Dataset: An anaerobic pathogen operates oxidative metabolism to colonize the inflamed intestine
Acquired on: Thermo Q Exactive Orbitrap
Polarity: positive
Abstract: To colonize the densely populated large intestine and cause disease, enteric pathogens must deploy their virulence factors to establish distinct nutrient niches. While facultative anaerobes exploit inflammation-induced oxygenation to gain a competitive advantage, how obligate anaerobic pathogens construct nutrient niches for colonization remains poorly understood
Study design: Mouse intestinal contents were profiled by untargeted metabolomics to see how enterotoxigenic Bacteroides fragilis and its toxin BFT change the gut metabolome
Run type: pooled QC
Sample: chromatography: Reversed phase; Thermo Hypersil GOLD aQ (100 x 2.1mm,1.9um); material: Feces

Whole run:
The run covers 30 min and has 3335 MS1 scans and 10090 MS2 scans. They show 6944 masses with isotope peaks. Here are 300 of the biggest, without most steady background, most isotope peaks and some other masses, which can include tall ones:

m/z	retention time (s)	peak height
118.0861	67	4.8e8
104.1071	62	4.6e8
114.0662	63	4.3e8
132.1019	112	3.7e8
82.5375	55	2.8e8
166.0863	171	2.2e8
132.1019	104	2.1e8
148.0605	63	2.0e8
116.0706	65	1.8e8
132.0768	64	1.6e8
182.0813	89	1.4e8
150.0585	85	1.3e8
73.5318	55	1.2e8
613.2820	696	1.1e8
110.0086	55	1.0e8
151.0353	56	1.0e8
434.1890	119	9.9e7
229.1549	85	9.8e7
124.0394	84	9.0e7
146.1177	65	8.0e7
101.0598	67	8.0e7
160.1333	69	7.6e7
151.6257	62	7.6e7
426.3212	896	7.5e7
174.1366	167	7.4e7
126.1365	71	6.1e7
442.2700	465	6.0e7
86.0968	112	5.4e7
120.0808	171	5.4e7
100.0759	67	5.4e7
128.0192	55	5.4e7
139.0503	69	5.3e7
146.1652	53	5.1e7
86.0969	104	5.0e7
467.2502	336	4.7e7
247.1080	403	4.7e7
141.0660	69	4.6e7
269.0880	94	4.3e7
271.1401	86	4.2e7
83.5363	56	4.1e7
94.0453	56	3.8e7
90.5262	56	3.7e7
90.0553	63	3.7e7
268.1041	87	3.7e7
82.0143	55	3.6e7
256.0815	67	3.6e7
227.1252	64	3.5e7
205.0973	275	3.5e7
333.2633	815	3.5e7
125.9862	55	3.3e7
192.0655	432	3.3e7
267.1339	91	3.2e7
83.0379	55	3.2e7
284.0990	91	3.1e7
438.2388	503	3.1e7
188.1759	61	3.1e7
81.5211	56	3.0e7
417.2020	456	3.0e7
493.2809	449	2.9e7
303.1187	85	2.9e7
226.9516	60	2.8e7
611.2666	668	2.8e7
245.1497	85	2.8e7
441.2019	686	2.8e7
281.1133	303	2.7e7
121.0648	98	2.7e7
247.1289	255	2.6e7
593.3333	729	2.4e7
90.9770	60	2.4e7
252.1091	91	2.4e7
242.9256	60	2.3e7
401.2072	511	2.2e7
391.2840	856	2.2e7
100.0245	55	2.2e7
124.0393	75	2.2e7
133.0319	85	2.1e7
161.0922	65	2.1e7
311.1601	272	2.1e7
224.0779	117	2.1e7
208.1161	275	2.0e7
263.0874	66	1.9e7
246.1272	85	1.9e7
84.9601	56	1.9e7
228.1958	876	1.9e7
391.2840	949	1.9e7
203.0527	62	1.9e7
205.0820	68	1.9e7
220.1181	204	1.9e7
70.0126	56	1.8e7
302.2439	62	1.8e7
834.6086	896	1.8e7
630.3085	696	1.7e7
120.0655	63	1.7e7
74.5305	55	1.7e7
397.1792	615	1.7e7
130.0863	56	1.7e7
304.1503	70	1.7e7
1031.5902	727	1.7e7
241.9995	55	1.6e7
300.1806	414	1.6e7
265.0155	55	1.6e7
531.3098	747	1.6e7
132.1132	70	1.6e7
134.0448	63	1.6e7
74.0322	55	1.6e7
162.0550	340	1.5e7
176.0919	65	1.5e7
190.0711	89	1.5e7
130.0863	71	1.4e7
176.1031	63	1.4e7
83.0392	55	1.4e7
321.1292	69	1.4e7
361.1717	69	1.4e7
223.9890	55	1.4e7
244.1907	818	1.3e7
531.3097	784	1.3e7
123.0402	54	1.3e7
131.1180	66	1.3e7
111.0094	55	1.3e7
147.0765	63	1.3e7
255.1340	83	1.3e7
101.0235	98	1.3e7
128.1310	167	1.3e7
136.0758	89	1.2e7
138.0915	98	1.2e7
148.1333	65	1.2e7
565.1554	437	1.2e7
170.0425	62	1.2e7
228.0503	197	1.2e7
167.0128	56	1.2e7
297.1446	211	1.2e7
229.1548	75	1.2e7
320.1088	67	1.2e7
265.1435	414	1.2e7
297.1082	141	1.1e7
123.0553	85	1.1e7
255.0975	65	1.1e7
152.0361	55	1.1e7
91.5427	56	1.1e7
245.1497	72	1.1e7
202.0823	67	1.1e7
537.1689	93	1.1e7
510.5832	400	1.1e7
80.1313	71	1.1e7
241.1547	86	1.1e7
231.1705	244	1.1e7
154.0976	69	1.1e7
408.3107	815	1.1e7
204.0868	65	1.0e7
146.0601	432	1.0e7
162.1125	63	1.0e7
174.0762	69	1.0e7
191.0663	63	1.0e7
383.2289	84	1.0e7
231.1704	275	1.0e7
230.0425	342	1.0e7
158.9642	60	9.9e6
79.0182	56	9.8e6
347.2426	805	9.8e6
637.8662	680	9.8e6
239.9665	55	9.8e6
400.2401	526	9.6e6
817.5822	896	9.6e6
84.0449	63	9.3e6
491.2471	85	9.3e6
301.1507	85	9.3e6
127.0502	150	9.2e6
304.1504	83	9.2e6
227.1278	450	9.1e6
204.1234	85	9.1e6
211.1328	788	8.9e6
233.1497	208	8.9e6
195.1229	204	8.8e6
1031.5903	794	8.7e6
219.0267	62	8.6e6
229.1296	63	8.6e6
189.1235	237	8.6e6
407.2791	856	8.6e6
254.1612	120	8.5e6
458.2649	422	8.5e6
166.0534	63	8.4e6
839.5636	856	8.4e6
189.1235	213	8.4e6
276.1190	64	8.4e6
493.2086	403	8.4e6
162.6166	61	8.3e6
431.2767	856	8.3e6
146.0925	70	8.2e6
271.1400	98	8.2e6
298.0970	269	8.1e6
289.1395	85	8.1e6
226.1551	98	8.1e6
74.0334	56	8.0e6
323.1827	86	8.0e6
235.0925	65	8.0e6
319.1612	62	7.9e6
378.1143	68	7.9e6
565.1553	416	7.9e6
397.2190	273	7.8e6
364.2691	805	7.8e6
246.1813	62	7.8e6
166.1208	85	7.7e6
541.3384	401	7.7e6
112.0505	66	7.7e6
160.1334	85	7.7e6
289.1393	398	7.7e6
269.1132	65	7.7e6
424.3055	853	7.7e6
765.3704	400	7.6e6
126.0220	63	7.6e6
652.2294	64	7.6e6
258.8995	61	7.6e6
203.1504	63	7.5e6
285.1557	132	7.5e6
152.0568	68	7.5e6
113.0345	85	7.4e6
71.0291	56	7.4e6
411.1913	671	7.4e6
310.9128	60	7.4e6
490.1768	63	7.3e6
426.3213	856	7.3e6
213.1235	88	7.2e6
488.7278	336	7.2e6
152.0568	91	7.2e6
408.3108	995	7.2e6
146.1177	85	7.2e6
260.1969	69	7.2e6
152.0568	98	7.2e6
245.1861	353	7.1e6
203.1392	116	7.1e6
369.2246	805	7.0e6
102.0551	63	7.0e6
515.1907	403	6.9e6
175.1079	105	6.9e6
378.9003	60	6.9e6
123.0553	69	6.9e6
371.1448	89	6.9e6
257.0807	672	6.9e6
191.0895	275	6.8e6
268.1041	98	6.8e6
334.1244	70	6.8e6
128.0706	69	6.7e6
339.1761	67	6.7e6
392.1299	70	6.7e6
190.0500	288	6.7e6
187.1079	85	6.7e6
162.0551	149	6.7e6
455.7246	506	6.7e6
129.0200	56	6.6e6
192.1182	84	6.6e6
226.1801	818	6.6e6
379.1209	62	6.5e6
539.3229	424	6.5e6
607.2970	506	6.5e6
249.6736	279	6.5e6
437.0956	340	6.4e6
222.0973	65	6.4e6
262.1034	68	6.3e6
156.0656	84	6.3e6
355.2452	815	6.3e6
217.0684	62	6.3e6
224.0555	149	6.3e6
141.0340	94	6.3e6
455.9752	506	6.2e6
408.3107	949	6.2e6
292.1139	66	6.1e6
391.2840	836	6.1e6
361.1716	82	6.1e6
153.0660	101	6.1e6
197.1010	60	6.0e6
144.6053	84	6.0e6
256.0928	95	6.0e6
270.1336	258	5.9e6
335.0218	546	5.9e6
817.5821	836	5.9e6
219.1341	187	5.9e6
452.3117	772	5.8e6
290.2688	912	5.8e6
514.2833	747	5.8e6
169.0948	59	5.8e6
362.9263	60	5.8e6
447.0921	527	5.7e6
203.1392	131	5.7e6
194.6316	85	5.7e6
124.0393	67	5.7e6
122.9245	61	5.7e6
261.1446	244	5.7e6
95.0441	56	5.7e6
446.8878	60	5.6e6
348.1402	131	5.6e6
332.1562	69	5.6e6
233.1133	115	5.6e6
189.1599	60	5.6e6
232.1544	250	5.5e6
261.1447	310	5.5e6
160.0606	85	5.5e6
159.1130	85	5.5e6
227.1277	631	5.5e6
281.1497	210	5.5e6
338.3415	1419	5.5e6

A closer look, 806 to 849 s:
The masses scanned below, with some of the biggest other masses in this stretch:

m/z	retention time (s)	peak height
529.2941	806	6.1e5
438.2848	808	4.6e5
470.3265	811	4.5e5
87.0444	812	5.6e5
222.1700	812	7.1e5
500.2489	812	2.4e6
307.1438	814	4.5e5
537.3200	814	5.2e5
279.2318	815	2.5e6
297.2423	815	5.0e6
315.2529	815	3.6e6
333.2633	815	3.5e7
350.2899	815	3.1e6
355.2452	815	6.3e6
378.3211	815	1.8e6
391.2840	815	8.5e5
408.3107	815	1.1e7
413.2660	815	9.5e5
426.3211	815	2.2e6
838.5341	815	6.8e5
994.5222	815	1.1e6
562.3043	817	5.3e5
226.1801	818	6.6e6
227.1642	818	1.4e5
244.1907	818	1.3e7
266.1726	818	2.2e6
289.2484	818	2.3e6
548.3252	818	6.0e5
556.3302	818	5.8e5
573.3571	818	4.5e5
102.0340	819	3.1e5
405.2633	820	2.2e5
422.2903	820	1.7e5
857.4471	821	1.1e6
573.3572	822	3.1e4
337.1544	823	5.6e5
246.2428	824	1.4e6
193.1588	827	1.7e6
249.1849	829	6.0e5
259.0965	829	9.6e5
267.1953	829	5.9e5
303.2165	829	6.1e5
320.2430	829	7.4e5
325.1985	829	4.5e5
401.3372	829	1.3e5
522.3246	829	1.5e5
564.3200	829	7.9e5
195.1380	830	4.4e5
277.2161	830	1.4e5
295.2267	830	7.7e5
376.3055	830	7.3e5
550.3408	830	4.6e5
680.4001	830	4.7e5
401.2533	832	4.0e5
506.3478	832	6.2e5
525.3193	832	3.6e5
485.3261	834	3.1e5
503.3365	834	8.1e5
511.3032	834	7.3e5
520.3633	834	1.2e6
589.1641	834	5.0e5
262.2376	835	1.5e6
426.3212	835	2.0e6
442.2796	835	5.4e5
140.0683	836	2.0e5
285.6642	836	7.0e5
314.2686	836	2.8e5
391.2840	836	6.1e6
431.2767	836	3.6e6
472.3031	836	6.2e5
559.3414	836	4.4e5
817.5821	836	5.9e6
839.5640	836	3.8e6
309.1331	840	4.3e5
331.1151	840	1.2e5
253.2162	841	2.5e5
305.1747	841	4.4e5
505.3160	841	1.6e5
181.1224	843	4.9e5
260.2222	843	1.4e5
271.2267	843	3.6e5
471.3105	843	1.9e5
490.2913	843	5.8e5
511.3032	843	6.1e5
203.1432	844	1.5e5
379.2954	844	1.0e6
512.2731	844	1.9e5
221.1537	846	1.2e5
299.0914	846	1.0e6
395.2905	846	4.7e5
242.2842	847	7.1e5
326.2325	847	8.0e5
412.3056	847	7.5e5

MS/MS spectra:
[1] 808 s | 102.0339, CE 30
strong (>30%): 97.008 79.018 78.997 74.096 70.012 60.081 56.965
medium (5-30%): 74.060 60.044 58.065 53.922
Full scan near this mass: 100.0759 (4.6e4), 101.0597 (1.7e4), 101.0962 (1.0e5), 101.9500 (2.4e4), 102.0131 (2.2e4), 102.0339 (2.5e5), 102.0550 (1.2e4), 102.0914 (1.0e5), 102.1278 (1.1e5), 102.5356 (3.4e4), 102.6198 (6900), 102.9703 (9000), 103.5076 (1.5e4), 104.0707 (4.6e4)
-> No annotation. The spectrum may be mixed.

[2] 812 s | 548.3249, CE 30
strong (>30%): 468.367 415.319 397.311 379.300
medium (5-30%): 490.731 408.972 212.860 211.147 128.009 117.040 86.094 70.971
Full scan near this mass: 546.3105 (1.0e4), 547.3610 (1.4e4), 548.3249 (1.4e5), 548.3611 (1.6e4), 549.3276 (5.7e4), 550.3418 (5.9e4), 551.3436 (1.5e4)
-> Ion formula probably C27H50NO8S+. This spectrum alone may not be enough to confirm it.

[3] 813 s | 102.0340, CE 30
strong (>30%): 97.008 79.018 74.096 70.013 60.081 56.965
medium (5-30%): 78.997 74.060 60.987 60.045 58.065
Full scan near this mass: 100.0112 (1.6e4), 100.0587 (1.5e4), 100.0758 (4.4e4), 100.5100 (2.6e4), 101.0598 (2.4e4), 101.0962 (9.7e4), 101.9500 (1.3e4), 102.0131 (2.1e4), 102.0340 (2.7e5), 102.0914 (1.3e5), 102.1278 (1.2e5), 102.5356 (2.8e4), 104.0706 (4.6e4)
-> Not annotated. The spectrum may be mixed.

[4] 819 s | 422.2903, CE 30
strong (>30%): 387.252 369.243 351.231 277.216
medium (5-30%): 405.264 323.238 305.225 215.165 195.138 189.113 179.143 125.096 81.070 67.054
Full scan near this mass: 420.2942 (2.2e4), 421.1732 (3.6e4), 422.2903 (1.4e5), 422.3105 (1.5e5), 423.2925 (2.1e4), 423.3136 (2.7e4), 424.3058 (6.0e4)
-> Ion C24H40NO5+, likely [M+NH4]+ of C24H36O5; structure open. Estimated probability 0.92. Likely class: Steroids and steroid derivatives. The spectrum may be mixed.
Annotated peaks:
  m/z 67.054 C5H7+
  m/z 81.070 C6H9+
  m/z 125.096 C8H13O+
  m/z 179.143 C12H19O+
  m/z 189.113 C9H17O4+
  m/z 195.138 C12H19O2+
  m/z 215.165 C12H23O3+
  m/z 277.216 C18H29O2+
  m/z 323.238 C23H31O+
  m/z 351.231 C24H31O2+
  m/z 369.243 C24H33O3+ (2 H2O + NH3 lost)
  m/z 405.264 C24H37O5+ (NH3 lost)
Chance of each structure for C24H36O5 [M+NH4]+:
  0.08 3a-7,12-diketo-cholanic-acid, CC(CCC(=O)O)C1CCC2C3C(=O)CC4CC(O)CCC4(C)C3CC(=O)C12C
  0.04 3alpha,11-Dihydroxy-12-oxo-5beta-chol-9(11)-en-24-oic Acid, CC(CCC(=O)O)C1CCC2C3CCC4CC(O)CCC4(C)C3=C(O)C(=O)C12C
  0.88 none of these

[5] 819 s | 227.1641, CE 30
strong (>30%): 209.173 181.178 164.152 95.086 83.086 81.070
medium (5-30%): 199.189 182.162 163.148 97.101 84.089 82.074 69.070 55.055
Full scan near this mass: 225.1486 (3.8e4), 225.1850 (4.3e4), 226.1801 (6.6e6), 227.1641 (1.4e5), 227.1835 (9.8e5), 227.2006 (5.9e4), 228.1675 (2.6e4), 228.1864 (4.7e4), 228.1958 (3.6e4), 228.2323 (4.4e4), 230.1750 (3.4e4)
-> Ion C13H23O3+, likely [M+H]+ of C13H22O3; structure open. The spectrum may be mixed.

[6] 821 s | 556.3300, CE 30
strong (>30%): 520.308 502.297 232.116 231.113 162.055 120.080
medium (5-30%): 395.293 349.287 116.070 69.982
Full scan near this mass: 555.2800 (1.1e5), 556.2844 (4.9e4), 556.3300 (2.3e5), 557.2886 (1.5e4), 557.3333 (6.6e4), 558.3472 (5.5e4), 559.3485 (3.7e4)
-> Ion C29H50NO7S+, likely [M+H]+ of C29H49NO7S; structure open. Estimated probability 0.82. Likely class: Steroids and steroid derivatives.
Annotated peaks:
  m/z 116.070 C5H10NO2+
  m/z 120.080 C8H10N+
  m/z 162.055 C9H8NO2+
  m/z 232.116 C14H18NS+
  m/z 502.297 C26H46O7S+•
  m/z 520.308 C29H46NO5S+ (2 H2O lost)

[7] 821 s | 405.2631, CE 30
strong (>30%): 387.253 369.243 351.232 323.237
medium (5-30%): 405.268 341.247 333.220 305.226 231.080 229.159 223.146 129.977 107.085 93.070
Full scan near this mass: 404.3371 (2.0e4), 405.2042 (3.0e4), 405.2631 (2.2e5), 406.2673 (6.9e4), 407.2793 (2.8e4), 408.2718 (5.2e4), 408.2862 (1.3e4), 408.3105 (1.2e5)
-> Elutes with scan 4, and together they fit one molecule, C24H36O5, as [M+NH4]+ there and [M+H]+ here. Tentative: 3a-7,12-diketo-cholanic-acid (C24H36O5, [M+H]+), CC(CCC(=O)O)C1CCC2C3C(=O)CC4CC(O)CCC4(C)C3CC(=O)C12C, or a close isomer.
Annotated peaks:
  m/z 305.226 C23H29+
  m/z 323.237 C23H31O+
  m/z 341.247 C23H33O2+ (CH2O2 + H2O lost)
  m/z 351.232 C24H31O2+ (3 H2O lost)
  m/z 369.243 C24H33O3+ (2 H2O lost)
  m/z 387.253 C24H35O4+ (H2O lost)
  m/z 405.268 C24H37O5+ (precursor)

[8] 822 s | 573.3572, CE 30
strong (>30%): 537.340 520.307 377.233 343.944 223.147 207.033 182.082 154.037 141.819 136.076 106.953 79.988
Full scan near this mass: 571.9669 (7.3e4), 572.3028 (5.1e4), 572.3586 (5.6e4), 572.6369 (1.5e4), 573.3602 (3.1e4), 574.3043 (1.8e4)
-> Ion C29H53N2O7S+, likely [M+NH4]+ of C29H49NO7S; structure open. Estimated probability 0.90. Likely class: Steroids and steroid derivatives. This scan alone may not settle the call.
Annotated peaks:
  m/z 79.988 C4O2+•
  m/z 136.076 C8H10NO+
  m/z 154.037 C6H6N2O3+•
  m/z 182.082 C9H12NO3+
  m/z 207.033 C7H11O5S+
  m/z 223.147 C9H23N2O2S+
  m/z 377.233 C22H33O5+

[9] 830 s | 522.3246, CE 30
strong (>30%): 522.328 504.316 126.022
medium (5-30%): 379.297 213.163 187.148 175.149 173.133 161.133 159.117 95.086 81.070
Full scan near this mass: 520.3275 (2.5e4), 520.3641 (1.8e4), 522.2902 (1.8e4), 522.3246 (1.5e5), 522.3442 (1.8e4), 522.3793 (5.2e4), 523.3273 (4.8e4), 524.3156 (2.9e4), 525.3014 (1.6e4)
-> Ion formula probably C29H48NO5S+. This spectrum alone may not be enough to confirm it. Estimated probability 0.74.
Annotated peaks:
  m/z 81.070 C6H9+
  m/z 95.086 C7H11+
  m/z 126.022 C2H8NO3S+
  m/z 159.117 C12H15+
  m/z 161.133 C12H17+
  m/z 173.133 C13H17+
  m/z 175.149 C13H19+
  m/z 187.148 C14H19+
  m/z 504.316 C29H46NO4S+ (H2O lost)
  m/z 522.328 C29H48NO5S+ (precursor)

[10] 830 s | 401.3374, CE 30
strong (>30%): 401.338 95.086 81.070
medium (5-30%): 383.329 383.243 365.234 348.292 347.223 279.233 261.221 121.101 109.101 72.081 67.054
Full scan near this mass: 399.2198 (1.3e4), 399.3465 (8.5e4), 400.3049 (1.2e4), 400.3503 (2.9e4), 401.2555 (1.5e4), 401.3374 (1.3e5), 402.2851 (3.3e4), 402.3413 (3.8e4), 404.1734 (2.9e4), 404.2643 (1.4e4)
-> Ion C22H45N2O4+, likely [M+H]+ of C22H44N2O4; structure open. Estimated probability 0.79.
Annotated peaks:
  m/z 67.054 C5H7+
  m/z 72.081 C4H10N+
  m/z 81.070 C6H9+
  m/z 95.086 C7H11+
  m/z 109.101 C8H13+
  m/z 121.101 C9H13+
  m/z 401.338 C22H45N2O4+ (precursor)

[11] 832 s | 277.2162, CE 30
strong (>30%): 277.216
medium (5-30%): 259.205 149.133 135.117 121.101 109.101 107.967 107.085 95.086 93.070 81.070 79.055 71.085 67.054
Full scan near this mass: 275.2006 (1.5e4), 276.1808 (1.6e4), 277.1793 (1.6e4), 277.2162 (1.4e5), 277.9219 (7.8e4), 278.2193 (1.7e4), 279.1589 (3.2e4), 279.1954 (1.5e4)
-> Composition C18H29O2+; not identified further. Estimated probability 1.00.
Annotated peaks:
  m/z 67.054 C5H7+
  m/z 71.085 C5H11+
  m/z 79.055 C6H7+
  m/z 81.070 C6H9+
  m/z 93.070 C7H9+
  m/z 95.086 C7H11+
  m/z 107.085 C8H11+
  m/z 109.101 C8H13+
  m/z 121.101 C9H13+
  m/z 135.117 C10H15+
  m/z 149.133 C11H17+
  m/z 259.205 C18H27O+ (H2O lost)
  m/z 277.216 C18H29O2+ (precursor)

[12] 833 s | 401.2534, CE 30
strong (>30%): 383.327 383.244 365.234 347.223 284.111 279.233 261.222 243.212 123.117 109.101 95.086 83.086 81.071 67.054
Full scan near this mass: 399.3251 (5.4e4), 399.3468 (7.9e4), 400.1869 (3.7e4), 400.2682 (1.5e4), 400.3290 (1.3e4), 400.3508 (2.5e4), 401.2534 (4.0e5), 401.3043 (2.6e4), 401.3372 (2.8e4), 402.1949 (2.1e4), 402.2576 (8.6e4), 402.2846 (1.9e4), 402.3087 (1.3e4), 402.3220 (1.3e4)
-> Ion C21H37O7+, likely [M+H]+ of C21H36O7; structure open. Estimated probability 0.71.
Annotated peaks:
  m/z 67.054 C5H7+
  m/z 81.071 C6H9+
  m/z 83.086 C6H11+
  m/z 95.086 C7H11+
  m/z 109.101 C8H13+
  m/z 123.117 C9H15+
  m/z 243.212 C18H27+
  m/z 261.222 C18H29O+
  m/z 279.233 C18H31O2+
  m/z 347.223 C21H31O4+ (3 H2O lost)
  m/z 383.244 C21H35O6+ (H2O lost)

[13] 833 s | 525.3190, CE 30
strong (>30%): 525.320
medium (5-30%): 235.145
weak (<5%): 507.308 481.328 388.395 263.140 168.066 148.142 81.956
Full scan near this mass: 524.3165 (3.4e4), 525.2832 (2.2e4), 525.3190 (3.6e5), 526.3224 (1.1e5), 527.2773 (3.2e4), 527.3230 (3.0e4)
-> Ion formula probably C30H46NaO6+. This scan alone may not settle the call.

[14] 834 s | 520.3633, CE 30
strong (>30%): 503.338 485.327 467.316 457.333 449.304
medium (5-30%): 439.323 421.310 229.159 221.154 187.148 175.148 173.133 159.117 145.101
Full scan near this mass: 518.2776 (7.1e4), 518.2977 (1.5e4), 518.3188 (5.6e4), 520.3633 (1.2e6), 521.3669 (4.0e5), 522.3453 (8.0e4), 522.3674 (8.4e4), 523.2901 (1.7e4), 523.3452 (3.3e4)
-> Appears at about the same time as scan 13, and together they fit one molecule, C30H46O6, as [M+Na]+ there and [M+NH4]+ here. That would make the ion C30H50NO6+.
Annotated peaks:
  m/z 145.101 C11H13+
  m/z 159.117 C12H15+
  m/z 173.133 C13H17+
  m/z 175.148 C13H19+
  m/z 187.148 C14H19+
  m/z 221.154 C14H21O2+
  m/z 229.159 C16H21O+
  m/z 421.310 C29H41O2+
  m/z 449.304 C30H41O3+
  m/z 457.333 C29H45O4+ (CH5NO2 lost)
  m/z 467.316 C30H43O4+ (2 H2O + NH3 lost)
  m/z 485.327 C30H45O5+ (H2O + NH3 lost)
  m/z 503.338 C30H47O6+ (NH3 lost)

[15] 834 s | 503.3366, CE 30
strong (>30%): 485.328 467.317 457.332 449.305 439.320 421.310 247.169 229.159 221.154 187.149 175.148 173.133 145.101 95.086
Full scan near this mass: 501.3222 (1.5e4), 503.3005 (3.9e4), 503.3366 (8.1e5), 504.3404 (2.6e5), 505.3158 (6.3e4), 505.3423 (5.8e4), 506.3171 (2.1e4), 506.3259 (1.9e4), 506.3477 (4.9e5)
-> Appears at about the same time as scan 14, and together they fit one molecule, C30H46O6, as [M+NH4]+ there and [M+H]+ here. The ion is then C30H47O6+.
Annotated peaks:
  m/z 95.086 C7H11+
  m/z 145.101 C11H13+
  m/z 173.133 C13H17+
  m/z 175.148 C13H19+
  m/z 187.149 C14H19+
  m/z 221.154 C14H21O2+
  m/z 229.159 C16H21O+
  m/z 247.169 C16H23O2+
  m/z 421.310 C29H41O2+
  m/z 439.320 C29H43O3+ (CH2O2 + H2O lost)
  m/z 449.305 C30H41O3+ (3 H2O lost)
  m/z 457.332 C29H45O4+ (CH2O2 lost)
  m/z 467.317 C30H43O4+ (2 H2O lost)
  m/z 485.328 C30H45O5+ (H2O lost)

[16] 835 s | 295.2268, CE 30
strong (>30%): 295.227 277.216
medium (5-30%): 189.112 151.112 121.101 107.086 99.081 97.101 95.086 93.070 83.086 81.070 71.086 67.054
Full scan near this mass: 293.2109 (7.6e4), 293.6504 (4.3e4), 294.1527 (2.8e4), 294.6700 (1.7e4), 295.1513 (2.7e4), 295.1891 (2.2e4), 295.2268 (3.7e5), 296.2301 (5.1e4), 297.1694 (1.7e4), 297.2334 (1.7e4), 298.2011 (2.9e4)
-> Composition C18H31O3+; not identified further. Estimated probability 0.99.
Annotated peaks:
  m/z 67.054 C5H7+
  m/z 71.086 C5H11+
  m/z 81.070 C6H9+
  m/z 83.086 C6H11+
  m/z 93.070 C7H9+
  m/z 95.086 C7H11+
  m/z 97.101 C7H13+
  m/z 99.081 C6H11O+
  m/z 107.086 C8H11+
  m/z 121.101 C9H13+
  m/z 151.112 C10H15O+
  m/z 277.216 C18H29O2+ (H2O lost)
  m/z 295.227 C18H31O3+ (precursor)

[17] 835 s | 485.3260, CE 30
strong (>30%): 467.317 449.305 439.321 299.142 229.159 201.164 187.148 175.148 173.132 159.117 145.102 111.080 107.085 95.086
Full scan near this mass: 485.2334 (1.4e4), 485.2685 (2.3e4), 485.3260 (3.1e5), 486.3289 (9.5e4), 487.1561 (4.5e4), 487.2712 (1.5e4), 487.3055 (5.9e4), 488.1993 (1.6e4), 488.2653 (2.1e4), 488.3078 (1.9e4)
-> Appears at about the same time as scan 14, and the two masses fit one molecule, C30H46O6, as [M+NH4]+ there and [M+H-H2O]+ here. The ion is then C30H45O5+.
Annotated peaks:
  m/z 95.086 C7H11+
  m/z 107.085 C8H11+
  m/z 145.102 C11H13+
  m/z 159.117 C12H15+
  m/z 173.132 C13H17+
  m/z 175.148 C13H19+
  m/z 187.148 C14H19+
  m/z 201.164 C15H21+
  m/z 229.159 C16H21O+
  m/z 449.305 C30H41O3+ (2 H2O lost)
  m/z 467.317 C30H43O4+ (H2O lost)

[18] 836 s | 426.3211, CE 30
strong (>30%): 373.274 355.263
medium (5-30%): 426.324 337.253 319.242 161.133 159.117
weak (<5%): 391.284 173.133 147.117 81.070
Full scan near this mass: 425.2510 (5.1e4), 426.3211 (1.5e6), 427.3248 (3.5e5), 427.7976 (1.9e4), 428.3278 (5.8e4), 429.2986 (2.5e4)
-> Likely Muricholic acid, CC(CCC(=O)O)C1CCC2C3C(O)C(O)C4CC(O)CCC4(C)C3CCC12C (C24H40O5, [M+NH4]+). Estimated probability 0.72. Likely class: Steroids and steroid derivatives.
Annotated peaks:
  m/z 81.070 C6H9+
  m/z 147.117 C11H15+
  m/z 159.117 C12H15+
  m/z 161.133 C12H17+
  m/z 173.133 C13H17+
  m/z 337.253 C24H33O+
  m/z 355.263 C24H35O2+
  m/z 373.274 C24H37O3+ (2 H2O + NH3 lost)
  m/z 391.284 C24H39O4+ (H2O + NH3 lost)
  m/z 426.324 C24H44NO5+ (precursor)
Chance of each structure for C24H40O5 [M+NH4]+:
  0.72 Muricholic acid, CC(CCC(=O)O)C1CCC2C3C(O)C(O)C4CC(O)CCC4(C)C3CCC12C
  0.05 CC(CCC(=O)O)C1CCC2C3C(O)CC4CC(O)CCC4(C)C3C(O)CC12C
  0.23 none of these

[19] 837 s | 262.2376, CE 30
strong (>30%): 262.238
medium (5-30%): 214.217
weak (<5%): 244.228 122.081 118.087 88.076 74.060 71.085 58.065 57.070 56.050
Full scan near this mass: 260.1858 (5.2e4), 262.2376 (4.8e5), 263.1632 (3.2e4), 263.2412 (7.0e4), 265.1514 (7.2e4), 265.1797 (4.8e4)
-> Composition C14H32NO3+; not identified further. Estimated probability 0.98.
Annotated peaks:
  m/z 56.050 C3H6N+
  m/z 57.070 C4H9+
  m/z 58.065 C3H8N+
  m/z 71.085 C5H11+
  m/z 74.060 C3H8NO+
  m/z 88.076 C4H10NO+
  m/z 118.087 C5H12NO2+
  m/z 122.081 C4H12NO3+
  m/z 214.217 C13H28NO+ (CH4O2 lost)
  m/z 244.228 C14H30NO2+ (H2O lost)
  m/z 262.238 C14H32NO3+ (precursor)

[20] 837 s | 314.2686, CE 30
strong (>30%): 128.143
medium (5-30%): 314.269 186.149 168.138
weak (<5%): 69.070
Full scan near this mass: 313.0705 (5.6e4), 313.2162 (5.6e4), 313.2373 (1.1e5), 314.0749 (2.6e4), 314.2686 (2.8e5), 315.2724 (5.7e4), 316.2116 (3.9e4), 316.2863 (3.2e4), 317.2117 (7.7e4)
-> Composition C18H36NO3+; not identified further. Estimated probability 0.99.
Annotated peaks:
  m/z 69.070 C5H9+
  m/z 128.143 C8H18N+
  m/z 168.138 C10H18NO+
  m/z 186.149 C10H20NO2+
  m/z 314.269 C18H36NO3+ (precursor)

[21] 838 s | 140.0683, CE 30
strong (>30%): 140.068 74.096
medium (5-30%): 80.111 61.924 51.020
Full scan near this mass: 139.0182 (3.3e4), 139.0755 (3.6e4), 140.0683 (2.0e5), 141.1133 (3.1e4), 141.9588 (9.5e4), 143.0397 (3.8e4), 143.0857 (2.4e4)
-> Ion formula probably C5H11NNaO2+.

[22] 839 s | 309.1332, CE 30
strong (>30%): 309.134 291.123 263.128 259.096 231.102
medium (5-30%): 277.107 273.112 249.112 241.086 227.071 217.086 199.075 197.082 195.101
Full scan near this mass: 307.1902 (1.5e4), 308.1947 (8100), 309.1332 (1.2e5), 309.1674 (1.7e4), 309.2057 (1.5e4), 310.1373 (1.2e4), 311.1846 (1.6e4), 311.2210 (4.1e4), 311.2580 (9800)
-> Ion C16H21O6+, likely [M+H]+ of C16H20O6; structure open. Estimated probability 0.96. Likely class: Prenol lipids.
Annotated peaks:
  m/z 195.101 C11H15O3+
  m/z 197.082 C10H13O4+
  m/z 199.075 C13H11O2+
  m/z 217.086 C13H13O3+ (C3H8O3 lost)
  m/z 227.071 C14H11O3+
  m/z 231.102 C14H15O3+ (C2H6O3 lost)
  m/z 241.086 C15H13O3+
  m/z 249.112 C14H17O4+ (C2H4O2 lost)
  m/z 259.096 C15H15O4+
  m/z 263.128 C15H19O4+ (CH2O2 lost)
  m/z 273.112 C16H17O4+ (2 H2O lost)
  m/z 277.107 C15H17O5+ (CH4O lost)
  m/z 291.123 C16H19O5+ (H2O lost)
  m/z 309.134 C16H21O6+ (precursor)

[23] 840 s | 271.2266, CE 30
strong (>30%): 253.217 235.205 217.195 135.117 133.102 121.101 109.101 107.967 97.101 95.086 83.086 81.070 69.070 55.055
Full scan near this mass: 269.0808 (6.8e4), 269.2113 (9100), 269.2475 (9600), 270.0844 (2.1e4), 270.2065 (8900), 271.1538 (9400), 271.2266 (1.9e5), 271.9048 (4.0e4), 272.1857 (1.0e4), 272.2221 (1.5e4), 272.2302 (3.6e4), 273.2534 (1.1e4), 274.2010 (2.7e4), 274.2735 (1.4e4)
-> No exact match. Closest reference: 16-hydroxypalmitic acid, O=C(O)CCCCCCCCCCCCCCCO ([M+H]+ 273.2424), shifted by -2.0157 (-H2). (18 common, 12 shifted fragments) Likely C16H30O3, observed as [M+H]+. Suggests two fewer hydrogens (one more ring or double bond). The scaffold is a hypothesis.
Annotated peaks:
  m/z 55.055 C4H7+
  m/z 69.070 C5H9+
  m/z 81.070 C6H9+
  m/z 83.086 C6H11+
  m/z 95.086 C7H11+
  m/z 97.101 C7H13+
  m/z 109.101 C8H13+
  m/z 121.101 C9H13+
  m/z 133.102 C10H13+
  m/z 135.117 C10H15+
  m/z 217.195 C16H25+ (3 H2O lost)
  m/z 235.205 C16H27O+ (2 H2O lost)
  m/z 253.217 C16H29O2+ (H2O lost)

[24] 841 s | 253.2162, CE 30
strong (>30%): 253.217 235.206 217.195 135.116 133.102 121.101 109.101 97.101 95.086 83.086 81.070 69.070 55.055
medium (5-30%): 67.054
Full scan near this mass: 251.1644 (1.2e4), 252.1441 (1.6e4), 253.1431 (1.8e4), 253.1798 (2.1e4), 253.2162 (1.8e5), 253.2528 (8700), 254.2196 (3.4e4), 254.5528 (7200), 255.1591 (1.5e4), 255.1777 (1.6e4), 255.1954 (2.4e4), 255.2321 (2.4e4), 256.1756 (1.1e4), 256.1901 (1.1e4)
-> Comes out with scan 23, and together they fit one molecule, C16H30O3, as [M+H]+ there and [M+H-H2O]+ here. So this ion is probably C16H29O2+.
Annotated peaks:
  m/z 55.055 C4H7+
  m/z 67.054 C5H7+
  m/z 69.070 C5H9+
  m/z 81.070 C6H9+
  m/z 83.086 C6H11+
  m/z 95.086 C7H11+
  m/z 97.101 C7H13+
  m/z 109.101 C8H13+
  m/z 121.101 C9H13+
  m/z 133.102 C10H13+
  m/z 135.116 C10H15+
  m/z 217.195 C16H25+ (2 H2O lost)
  m/z 235.206 C16H27O+ (H2O lost)
  m/z 253.217 C16H29O2+ (precursor)

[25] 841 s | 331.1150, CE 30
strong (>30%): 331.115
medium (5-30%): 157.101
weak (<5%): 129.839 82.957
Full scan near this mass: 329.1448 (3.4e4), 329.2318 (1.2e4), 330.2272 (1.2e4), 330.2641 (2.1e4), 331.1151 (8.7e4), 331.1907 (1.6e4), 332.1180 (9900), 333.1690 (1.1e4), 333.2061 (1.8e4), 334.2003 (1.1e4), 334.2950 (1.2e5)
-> Appears at about the same time as scan 22, and together they fit one molecule, C16H20O6, as [M+H]+ there and [M+Na]+ here. That would make the ion C16H20NaO6+.

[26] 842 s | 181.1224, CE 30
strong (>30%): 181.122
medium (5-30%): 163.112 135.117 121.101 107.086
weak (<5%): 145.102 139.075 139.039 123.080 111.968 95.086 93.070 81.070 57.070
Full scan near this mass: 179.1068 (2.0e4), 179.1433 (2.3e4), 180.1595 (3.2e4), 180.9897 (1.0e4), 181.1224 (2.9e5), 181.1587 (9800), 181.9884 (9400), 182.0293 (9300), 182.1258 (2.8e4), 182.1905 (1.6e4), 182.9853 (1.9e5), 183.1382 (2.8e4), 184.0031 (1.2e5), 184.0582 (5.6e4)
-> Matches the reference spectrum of Dihydroactinidiolide. Formula C11H16O2, ion [M+H]+, structure CC1(C)CCCC2(C)OC(=O)C=C12. Compound class: Organoheterocyclic compounds > Benzofurans.
Annotated peaks:
  m/z 81.070 C6H9+
  m/z 93.070 C7H9+ (C4H8O2 lost)
  m/z 95.086 C7H11+ (C4H6O2 lost)
  m/z 107.086 C8H11+ (C3H6O2 lost)
  m/z 121.101 C9H13+ (C2H4O2 lost)
  m/z 123.080 C8H11O+ (C3H6O lost)
  m/z 135.117 C10H15+ (CH2O2 lost)
  m/z 139.075 C8H11O2+ (C3H6 lost)
  m/z 145.102 C11H13+ (2 H2O lost)
  m/z 163.112 C11H15O+ (H2O lost)
  m/z 181.122 C11H17O2+ (precursor)

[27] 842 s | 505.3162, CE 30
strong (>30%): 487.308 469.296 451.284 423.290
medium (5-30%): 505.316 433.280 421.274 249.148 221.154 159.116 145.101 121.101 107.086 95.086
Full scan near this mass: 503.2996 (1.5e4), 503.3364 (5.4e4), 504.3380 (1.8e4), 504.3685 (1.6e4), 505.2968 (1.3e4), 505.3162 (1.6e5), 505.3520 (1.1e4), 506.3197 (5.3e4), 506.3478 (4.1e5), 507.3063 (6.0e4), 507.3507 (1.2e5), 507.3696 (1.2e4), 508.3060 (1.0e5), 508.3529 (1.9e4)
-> Composition C29H45O7+; not identified further. Estimated probability 0.92.
Annotated peaks:
  m/z 95.086 C7H11+
  m/z 107.086 C8H11+
  m/z 121.101 C9H13+
  m/z 145.101 C11H13+
  m/z 159.116 C12H15+
  m/z 221.154 C14H21O2+
  m/z 249.148 C15H21O3+
  m/z 421.274 C28H37O3+
  m/z 423.290 C28H39O3+
  m/z 451.284 C29H39O4+ (3 H2O lost)
  m/z 469.296 C29H41O5+ (2 H2O lost)
  m/z 505.316 C29H45O7+ (precursor)

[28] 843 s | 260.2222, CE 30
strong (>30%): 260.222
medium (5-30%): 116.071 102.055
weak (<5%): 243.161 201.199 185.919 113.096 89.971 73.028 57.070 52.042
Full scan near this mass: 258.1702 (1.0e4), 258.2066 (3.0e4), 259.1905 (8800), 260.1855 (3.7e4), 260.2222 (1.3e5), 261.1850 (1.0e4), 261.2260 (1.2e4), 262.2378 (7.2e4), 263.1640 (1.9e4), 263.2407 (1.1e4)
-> Ion C14H30NO3+, likely [M+H]+ of C14H29NO3; structure open. Estimated probability 0.87.
Annotated peaks:
  m/z 57.070 C4H9+
  m/z 73.028 C3H5O2+
  m/z 102.055 C4H8NO2+
  m/z 113.096 C7H13O+
  m/z 116.071 C5H10NO2+
  m/z 260.222 C14H30NO3+ (precursor)

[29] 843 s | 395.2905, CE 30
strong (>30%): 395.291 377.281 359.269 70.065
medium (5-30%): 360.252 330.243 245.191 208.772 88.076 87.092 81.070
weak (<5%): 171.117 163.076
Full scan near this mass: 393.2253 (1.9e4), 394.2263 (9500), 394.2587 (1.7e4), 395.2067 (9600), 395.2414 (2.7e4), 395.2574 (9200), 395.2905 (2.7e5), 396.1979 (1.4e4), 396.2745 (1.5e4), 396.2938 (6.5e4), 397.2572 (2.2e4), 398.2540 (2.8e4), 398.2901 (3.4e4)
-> Ion C22H39N2O4+, likely [M+H]+ of C22H38N2O4; structure open. Estimated probability 0.81.
Annotated peaks:
  m/z 70.065 C4H8N+
  m/z 81.070 C6H9+
  m/z 87.092 C4H11N2+
  m/z 88.076 C4H10NO+
  m/z 163.076 C10H11O2+
  m/z 171.117 C13H15+
  m/z 245.191 C17H25O+
  m/z 330.243 C21H32NO2+
  m/z 359.269 C22H35N2O2+ (2 H2O lost)
  m/z 377.281 C22H37N2O3+ (H2O lost)
  m/z 395.291 C22H39N2O4+ (precursor)

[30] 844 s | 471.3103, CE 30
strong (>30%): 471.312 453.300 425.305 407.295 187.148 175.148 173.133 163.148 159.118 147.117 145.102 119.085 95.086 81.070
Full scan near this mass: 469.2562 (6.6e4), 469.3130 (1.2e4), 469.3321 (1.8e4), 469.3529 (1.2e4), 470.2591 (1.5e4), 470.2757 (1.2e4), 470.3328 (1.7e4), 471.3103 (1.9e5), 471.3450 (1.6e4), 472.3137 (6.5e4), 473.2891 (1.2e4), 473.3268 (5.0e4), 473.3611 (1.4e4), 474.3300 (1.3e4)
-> Composition C29H43O5+; not identified further. Estimated probability 0.99.
Annotated peaks:
  m/z 81.070 C6H9+
  m/z 95.086 C7H11+
  m/z 119.085 C9H11+
  m/z 145.102 C11H13+
  m/z 147.117 C11H15+
  m/z 159.118 C12H15+
  m/z 163.148 C12H19+
  m/z 173.133 C13H17+
  m/z 175.148 C13H19+
  m/z 187.148 C14H19+
  m/z 407.295 C28H39O2+ (CH2O2 + H2O lost)
  m/z 425.305 C28H41O3+ (CH2O2 lost)
  m/z 453.300 C29H41O4+ (H2O lost)
  m/z 471.312 C29H43O5+ (precursor)

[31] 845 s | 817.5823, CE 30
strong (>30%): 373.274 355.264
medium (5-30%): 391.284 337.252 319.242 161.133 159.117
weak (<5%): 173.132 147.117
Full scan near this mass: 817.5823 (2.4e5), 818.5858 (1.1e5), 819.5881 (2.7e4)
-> Appears at about the same time as scan 18, and together they fit one molecule, C24H40O5, as [M+NH4]+ there and [2M+H]+ here. That would make the ion C48H81O10+.
Annotated peaks:
  m/z 147.117 C11H15+
  m/z 159.117 C12H15+
  m/z 161.133 C12H17+
  m/z 173.132 C13H17+
  m/z 319.242 C24H31+
  m/z 355.264 C24H35O2+
  m/z 373.274 C24H37O3+
  m/z 391.284 C24H39O4+

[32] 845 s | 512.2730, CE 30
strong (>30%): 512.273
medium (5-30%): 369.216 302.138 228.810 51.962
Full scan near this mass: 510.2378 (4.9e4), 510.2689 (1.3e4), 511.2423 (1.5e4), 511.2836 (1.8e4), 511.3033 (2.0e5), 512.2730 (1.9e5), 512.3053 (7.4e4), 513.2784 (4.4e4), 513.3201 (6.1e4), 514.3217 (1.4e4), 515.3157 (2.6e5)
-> Ion C26H39N3NaO6+, likely [M+Na]+ of C26H39N3O6; structure open. Estimated probability 0.90. Likely class: Carboxylic acids and derivatives. This scan alone may not settle the call.
Annotated peaks:
  m/z 302.138 C17H20NO4+
  m/z 512.273 C26H39N3NaO6+ (precursor)

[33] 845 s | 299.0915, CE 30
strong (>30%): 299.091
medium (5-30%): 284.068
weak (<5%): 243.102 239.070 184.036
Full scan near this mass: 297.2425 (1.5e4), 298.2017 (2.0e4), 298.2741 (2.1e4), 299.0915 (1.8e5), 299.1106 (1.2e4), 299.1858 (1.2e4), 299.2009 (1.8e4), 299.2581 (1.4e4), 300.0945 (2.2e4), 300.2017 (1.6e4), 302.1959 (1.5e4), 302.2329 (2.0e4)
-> Ion C17H15O5+, likely [M+H]+ of C17H14O5; structure open. Estimated probability 1.00. Likely class: Isoflavonoids.
Annotated peaks:
  m/z 239.070 C15H11O3+ (C2H4O2 lost)
  m/z 243.102 C15H15O3+ (C2O2 lost)
  m/z 284.068 C16H12O5+•
  m/z 299.091 C17H15O5+ (precursor)
Chance of each structure for C17H14O5 [M+H]+:
  0.12 Retusin 7-methyl ether, COc1ccc(-c2coc3c(O)c(OC)ccc3c2=O)cc1
  0.10 Afrormosin, COc1ccc(-c2coc3cc(O)c(OC)cc3c2=O)cc1
  0.07 8-O-methylretusin, COc1ccc(-c2coc3c(OC)c(O)ccc3c2=O)cc1
  0.07 Alfalone, COc1ccc(-c2coc3cc(OC)c(O)cc3c2=O)cc1
  0.64 none of these

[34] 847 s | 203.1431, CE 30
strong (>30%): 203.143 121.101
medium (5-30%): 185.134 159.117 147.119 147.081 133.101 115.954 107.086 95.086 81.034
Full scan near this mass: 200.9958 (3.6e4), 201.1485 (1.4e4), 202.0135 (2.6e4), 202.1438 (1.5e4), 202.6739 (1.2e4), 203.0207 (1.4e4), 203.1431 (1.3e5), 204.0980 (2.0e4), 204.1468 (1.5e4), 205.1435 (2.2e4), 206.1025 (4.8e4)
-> Composition C14H19O+; not identified further. Estimated probability 0.96.
Annotated peaks:
  m/z 81.034 C5H5O+
  m/z 95.086 C7H11+
  m/z 107.086 C8H11+ (C6H8O lost)
  m/z 121.101 C9H13+ (C5H6O lost)
  m/z 133.101 C10H13+ (C4H6O lost)
  m/z 147.081 C10H11O+ (C4H8 lost)
  m/z 159.117 C12H15+ (C2H4O lost)
  m/z 203.143 C14H19O+ (precursor)

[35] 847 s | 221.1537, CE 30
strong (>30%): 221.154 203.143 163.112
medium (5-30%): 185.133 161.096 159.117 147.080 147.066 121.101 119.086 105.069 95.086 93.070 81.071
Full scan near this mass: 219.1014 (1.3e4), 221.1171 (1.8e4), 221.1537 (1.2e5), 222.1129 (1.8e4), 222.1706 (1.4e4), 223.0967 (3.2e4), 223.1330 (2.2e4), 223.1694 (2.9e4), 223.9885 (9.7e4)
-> Composition C14H21O2+; not identified further. Estimated probability 0.99.
Annotated peaks:
  m/z 81.071 C6H9+
  m/z 93.070 C7H9+
  m/z 95.086 C7H11+
  m/z 105.069 C8H9+
  m/z 119.086 C9H11+
  m/z 121.101 C9H13+
  m/z 147.080 C10H11O+ (C4H10O lost)
  m/z 159.117 C12H15+ (C2H6O2 lost)
  m/z 161.096 C11H13O+ (C3H8O lost)
  m/z 163.112 C11H15O+ (C3H6O lost)
  m/z 185.133 C14H17+ (2 H2O lost)
  m/z 203.143 C14H19O+ (H2O lost)
  m/z 221.154 C14H21O2+ (precursor)

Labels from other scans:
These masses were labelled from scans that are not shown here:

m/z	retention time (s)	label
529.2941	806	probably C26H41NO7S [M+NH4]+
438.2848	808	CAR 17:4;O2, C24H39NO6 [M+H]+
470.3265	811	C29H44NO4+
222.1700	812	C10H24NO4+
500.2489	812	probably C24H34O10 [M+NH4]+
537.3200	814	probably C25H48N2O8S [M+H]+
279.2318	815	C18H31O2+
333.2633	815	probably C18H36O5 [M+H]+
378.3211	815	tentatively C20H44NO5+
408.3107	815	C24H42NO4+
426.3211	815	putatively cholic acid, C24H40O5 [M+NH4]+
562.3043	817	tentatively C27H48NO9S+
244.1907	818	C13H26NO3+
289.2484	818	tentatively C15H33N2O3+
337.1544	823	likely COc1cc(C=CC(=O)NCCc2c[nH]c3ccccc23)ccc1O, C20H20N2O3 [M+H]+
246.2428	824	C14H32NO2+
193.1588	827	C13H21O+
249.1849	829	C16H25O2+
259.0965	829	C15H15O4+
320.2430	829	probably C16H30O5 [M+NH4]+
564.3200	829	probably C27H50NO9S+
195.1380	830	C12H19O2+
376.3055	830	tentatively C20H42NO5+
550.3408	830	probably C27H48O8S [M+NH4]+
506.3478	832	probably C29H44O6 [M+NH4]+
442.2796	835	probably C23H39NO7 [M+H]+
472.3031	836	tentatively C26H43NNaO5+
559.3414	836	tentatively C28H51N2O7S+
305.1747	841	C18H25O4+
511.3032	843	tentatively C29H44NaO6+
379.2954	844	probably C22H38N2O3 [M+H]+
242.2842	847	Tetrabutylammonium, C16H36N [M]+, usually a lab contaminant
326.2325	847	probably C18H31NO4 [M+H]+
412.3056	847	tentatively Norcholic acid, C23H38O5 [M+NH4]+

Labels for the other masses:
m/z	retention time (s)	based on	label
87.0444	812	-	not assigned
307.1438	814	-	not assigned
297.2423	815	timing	probably [M+H-2H2O]+ of the molecule that gives 333.2633 (C18H36O5)
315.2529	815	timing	probably [M+H-H2O]+ of the molecule that gives 333.2633 (C18H36O5)
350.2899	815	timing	probably [M+NH4]+ of the molecule that gives 333.2633 (C18H36O5)
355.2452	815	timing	probably [M+Na]+ of the molecule that gives 333.2633 (C18H36O5)
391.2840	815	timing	probably [M+H-H2O]+ of the molecule that gives 426.3211 (putatively cholic acid)
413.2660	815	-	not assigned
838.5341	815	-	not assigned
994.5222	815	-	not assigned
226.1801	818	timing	probably [M+H-H2O]+ of the molecule that gives 244.1907 (C13H25NO3)
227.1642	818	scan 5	probably C13H22O3 [M+H]+ (the spectrum may be mixed)
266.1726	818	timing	probably [M+Na]+ of the molecule that gives 244.1907 (C13H25NO3)
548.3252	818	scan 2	tentatively C27H50NO8S+
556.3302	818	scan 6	probably C29H49NO7S [M+H]+
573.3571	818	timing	probably [M+NH4]+ of the molecule that gives 556.3302 (C29H49NO7S)
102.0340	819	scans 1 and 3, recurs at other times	not assigned (perhaps background, or a peak's tail)
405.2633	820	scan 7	tentatively 3a-7,12-diketo-cholanic-acid or an isomer, C24H36O5 [M+H]+
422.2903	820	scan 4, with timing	probably [M+NH4]+ of the molecule that gives 405.2633 (tentatively 3a-7,12-diketo-cholanic-acid or an isomer)
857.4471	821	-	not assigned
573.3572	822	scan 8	probably C29H49NO7S [M+NH4]+
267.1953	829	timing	probably [M+H-2H2O]+ of the molecule that gives 320.2430 (C16H30O5)
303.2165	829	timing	probably [M+H]+ of the molecule that gives 320.2430 (C16H30O5)
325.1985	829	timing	probably [M+Na]+ of the molecule that gives 320.2430 (C16H30O5)
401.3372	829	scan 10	probably C22H44N2O4 [M+H]+
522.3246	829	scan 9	tentatively C29H48NO5S+
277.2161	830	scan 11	C18H29O2+
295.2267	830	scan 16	C18H31O3+
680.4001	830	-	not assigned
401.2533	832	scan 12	probably C21H36O7 [M+H]+
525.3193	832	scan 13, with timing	probably [M+Na]+ of the molecule that gives 520.3633 (C30H46O6)
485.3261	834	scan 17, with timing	probably [M+H-H2O]+ of the molecule that gives 520.3633 (C30H46O6)
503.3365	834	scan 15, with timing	probably [M+H]+ of the molecule that gives 520.3633 (C30H46O6)
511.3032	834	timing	probably [M+Na]+ of the molecule that gives 506.3478 (C29H44O6)
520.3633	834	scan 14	probably C30H46O6 [M+NH4]+
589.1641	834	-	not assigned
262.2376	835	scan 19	C14H32NO3+
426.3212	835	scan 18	likely Muricholic acid, C24H40O5 [M+NH4]+
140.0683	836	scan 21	tentatively C5H11NNaO2+
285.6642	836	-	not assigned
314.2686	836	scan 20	C18H36NO3+
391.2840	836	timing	probably [M+H-H2O]+ of the molecule that gives 426.3212 (likely Muricholic acid)
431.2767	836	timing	probably [M+Na]+ of the molecule that gives 426.3212 (likely Muricholic acid)
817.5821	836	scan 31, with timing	probably [2M+H]+ of the molecule that gives 426.3212 (likely Muricholic acid)
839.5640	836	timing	probably [2M+Na]+ of the molecule that gives 426.3212 (likely Muricholic acid)
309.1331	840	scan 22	probably C16H20O6 [M+H]+
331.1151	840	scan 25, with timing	probably [M+Na]+ of the molecule that gives 309.1331 (C16H20O6)
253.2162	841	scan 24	C16H29O2+
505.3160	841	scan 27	C29H45O7+
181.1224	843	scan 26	putatively Dihydroactinidiolide, C11H16O2 [M+H]+
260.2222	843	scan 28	probably C14H29NO3 [M+H]+
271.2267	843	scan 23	probably C16H30O3 [M+H]+
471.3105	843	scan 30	C29H43O5+
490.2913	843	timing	probably [M+H]+ of the molecule that gives 512.2731 (C26H39N3O6)
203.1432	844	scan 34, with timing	C14H19O+, probably an in-source fragment of the molecule that gives 221.1537 (C14H21O2+)
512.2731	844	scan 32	probably C26H39N3O6 [M+Na]+
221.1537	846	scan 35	C14H21O2+
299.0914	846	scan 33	probably C17H14O5 [M+H]+
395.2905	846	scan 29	probably C22H38N2O4 [M+H]+

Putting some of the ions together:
- At 815 s, 2 masses probably come from one molecule, putatively cholic acid (C24H40O5): 426.3211 [M+NH4]+ and 391.2840 [M+H-H2O]+.
- At 815 s, 5 masses probably come from one molecule, C18H36O5: 333.2633 [M+H]+, 355.2452 [M+Na]+, 350.2899 [M+NH4]+, 315.2529 [M+H-H2O]+ and 297.2423 [M+H-2H2O]+.
- At 818 s, 2 masses probably come from one molecule, C29H49NO7S: 556.3302 [M+H]+ and 573.3571 [M+NH4]+.
- At 818 s, 3 masses probably come from one molecule, C13H25NO3: 244.1907 [M+H]+, 266.1726 [M+Na]+ and 226.1801 [M+H-H2O]+.
- At 820 s, 2 masses probably come from one molecule, tentatively 3a-7,12-diketo-cholanic-acid or an isomer (C24H36O5): 405.2633 [M+H]+ and 422.2903 [M+NH4]+.
- At 829 s, 4 masses probably come from one molecule, C16H30O5: 320.2430 [M+NH4]+, 303.2165 [M+H]+, 325.1985 [M+Na]+ and 267.1953 [M+H-2H2O]+.
- At 832 s, 2 masses probably come from one molecule, C29H44O6: 506.3478 [M+NH4]+ and 511.3032 [M+Na]+.
- At 834 s, 4 masses probably come from one molecule, C30H46O6: 520.3633 [M+NH4]+, 503.3365 [M+H]+, 525.3193 [M+Na]+ and 485.3261 [M+H-H2O]+.
- At 835 s, 5 masses probably come from one molecule, likely Muricholic acid (C24H40O5): 426.3212 [M+NH4]+, 431.2767 [M+Na]+, 391.2840 [M+H-H2O]+, 817.5821 [2M+H]+ and 839.5640 [2M+Na]+.
- At 840 s, 2 masses probably come from one molecule, C16H20O6: 309.1331 [M+H]+ and 331.1151 [M+Na]+.
- At 844 s, 2 masses probably come from one molecule, C26H39N3O6: 512.2731 [M+Na]+ and 490.2913 [M+H]+.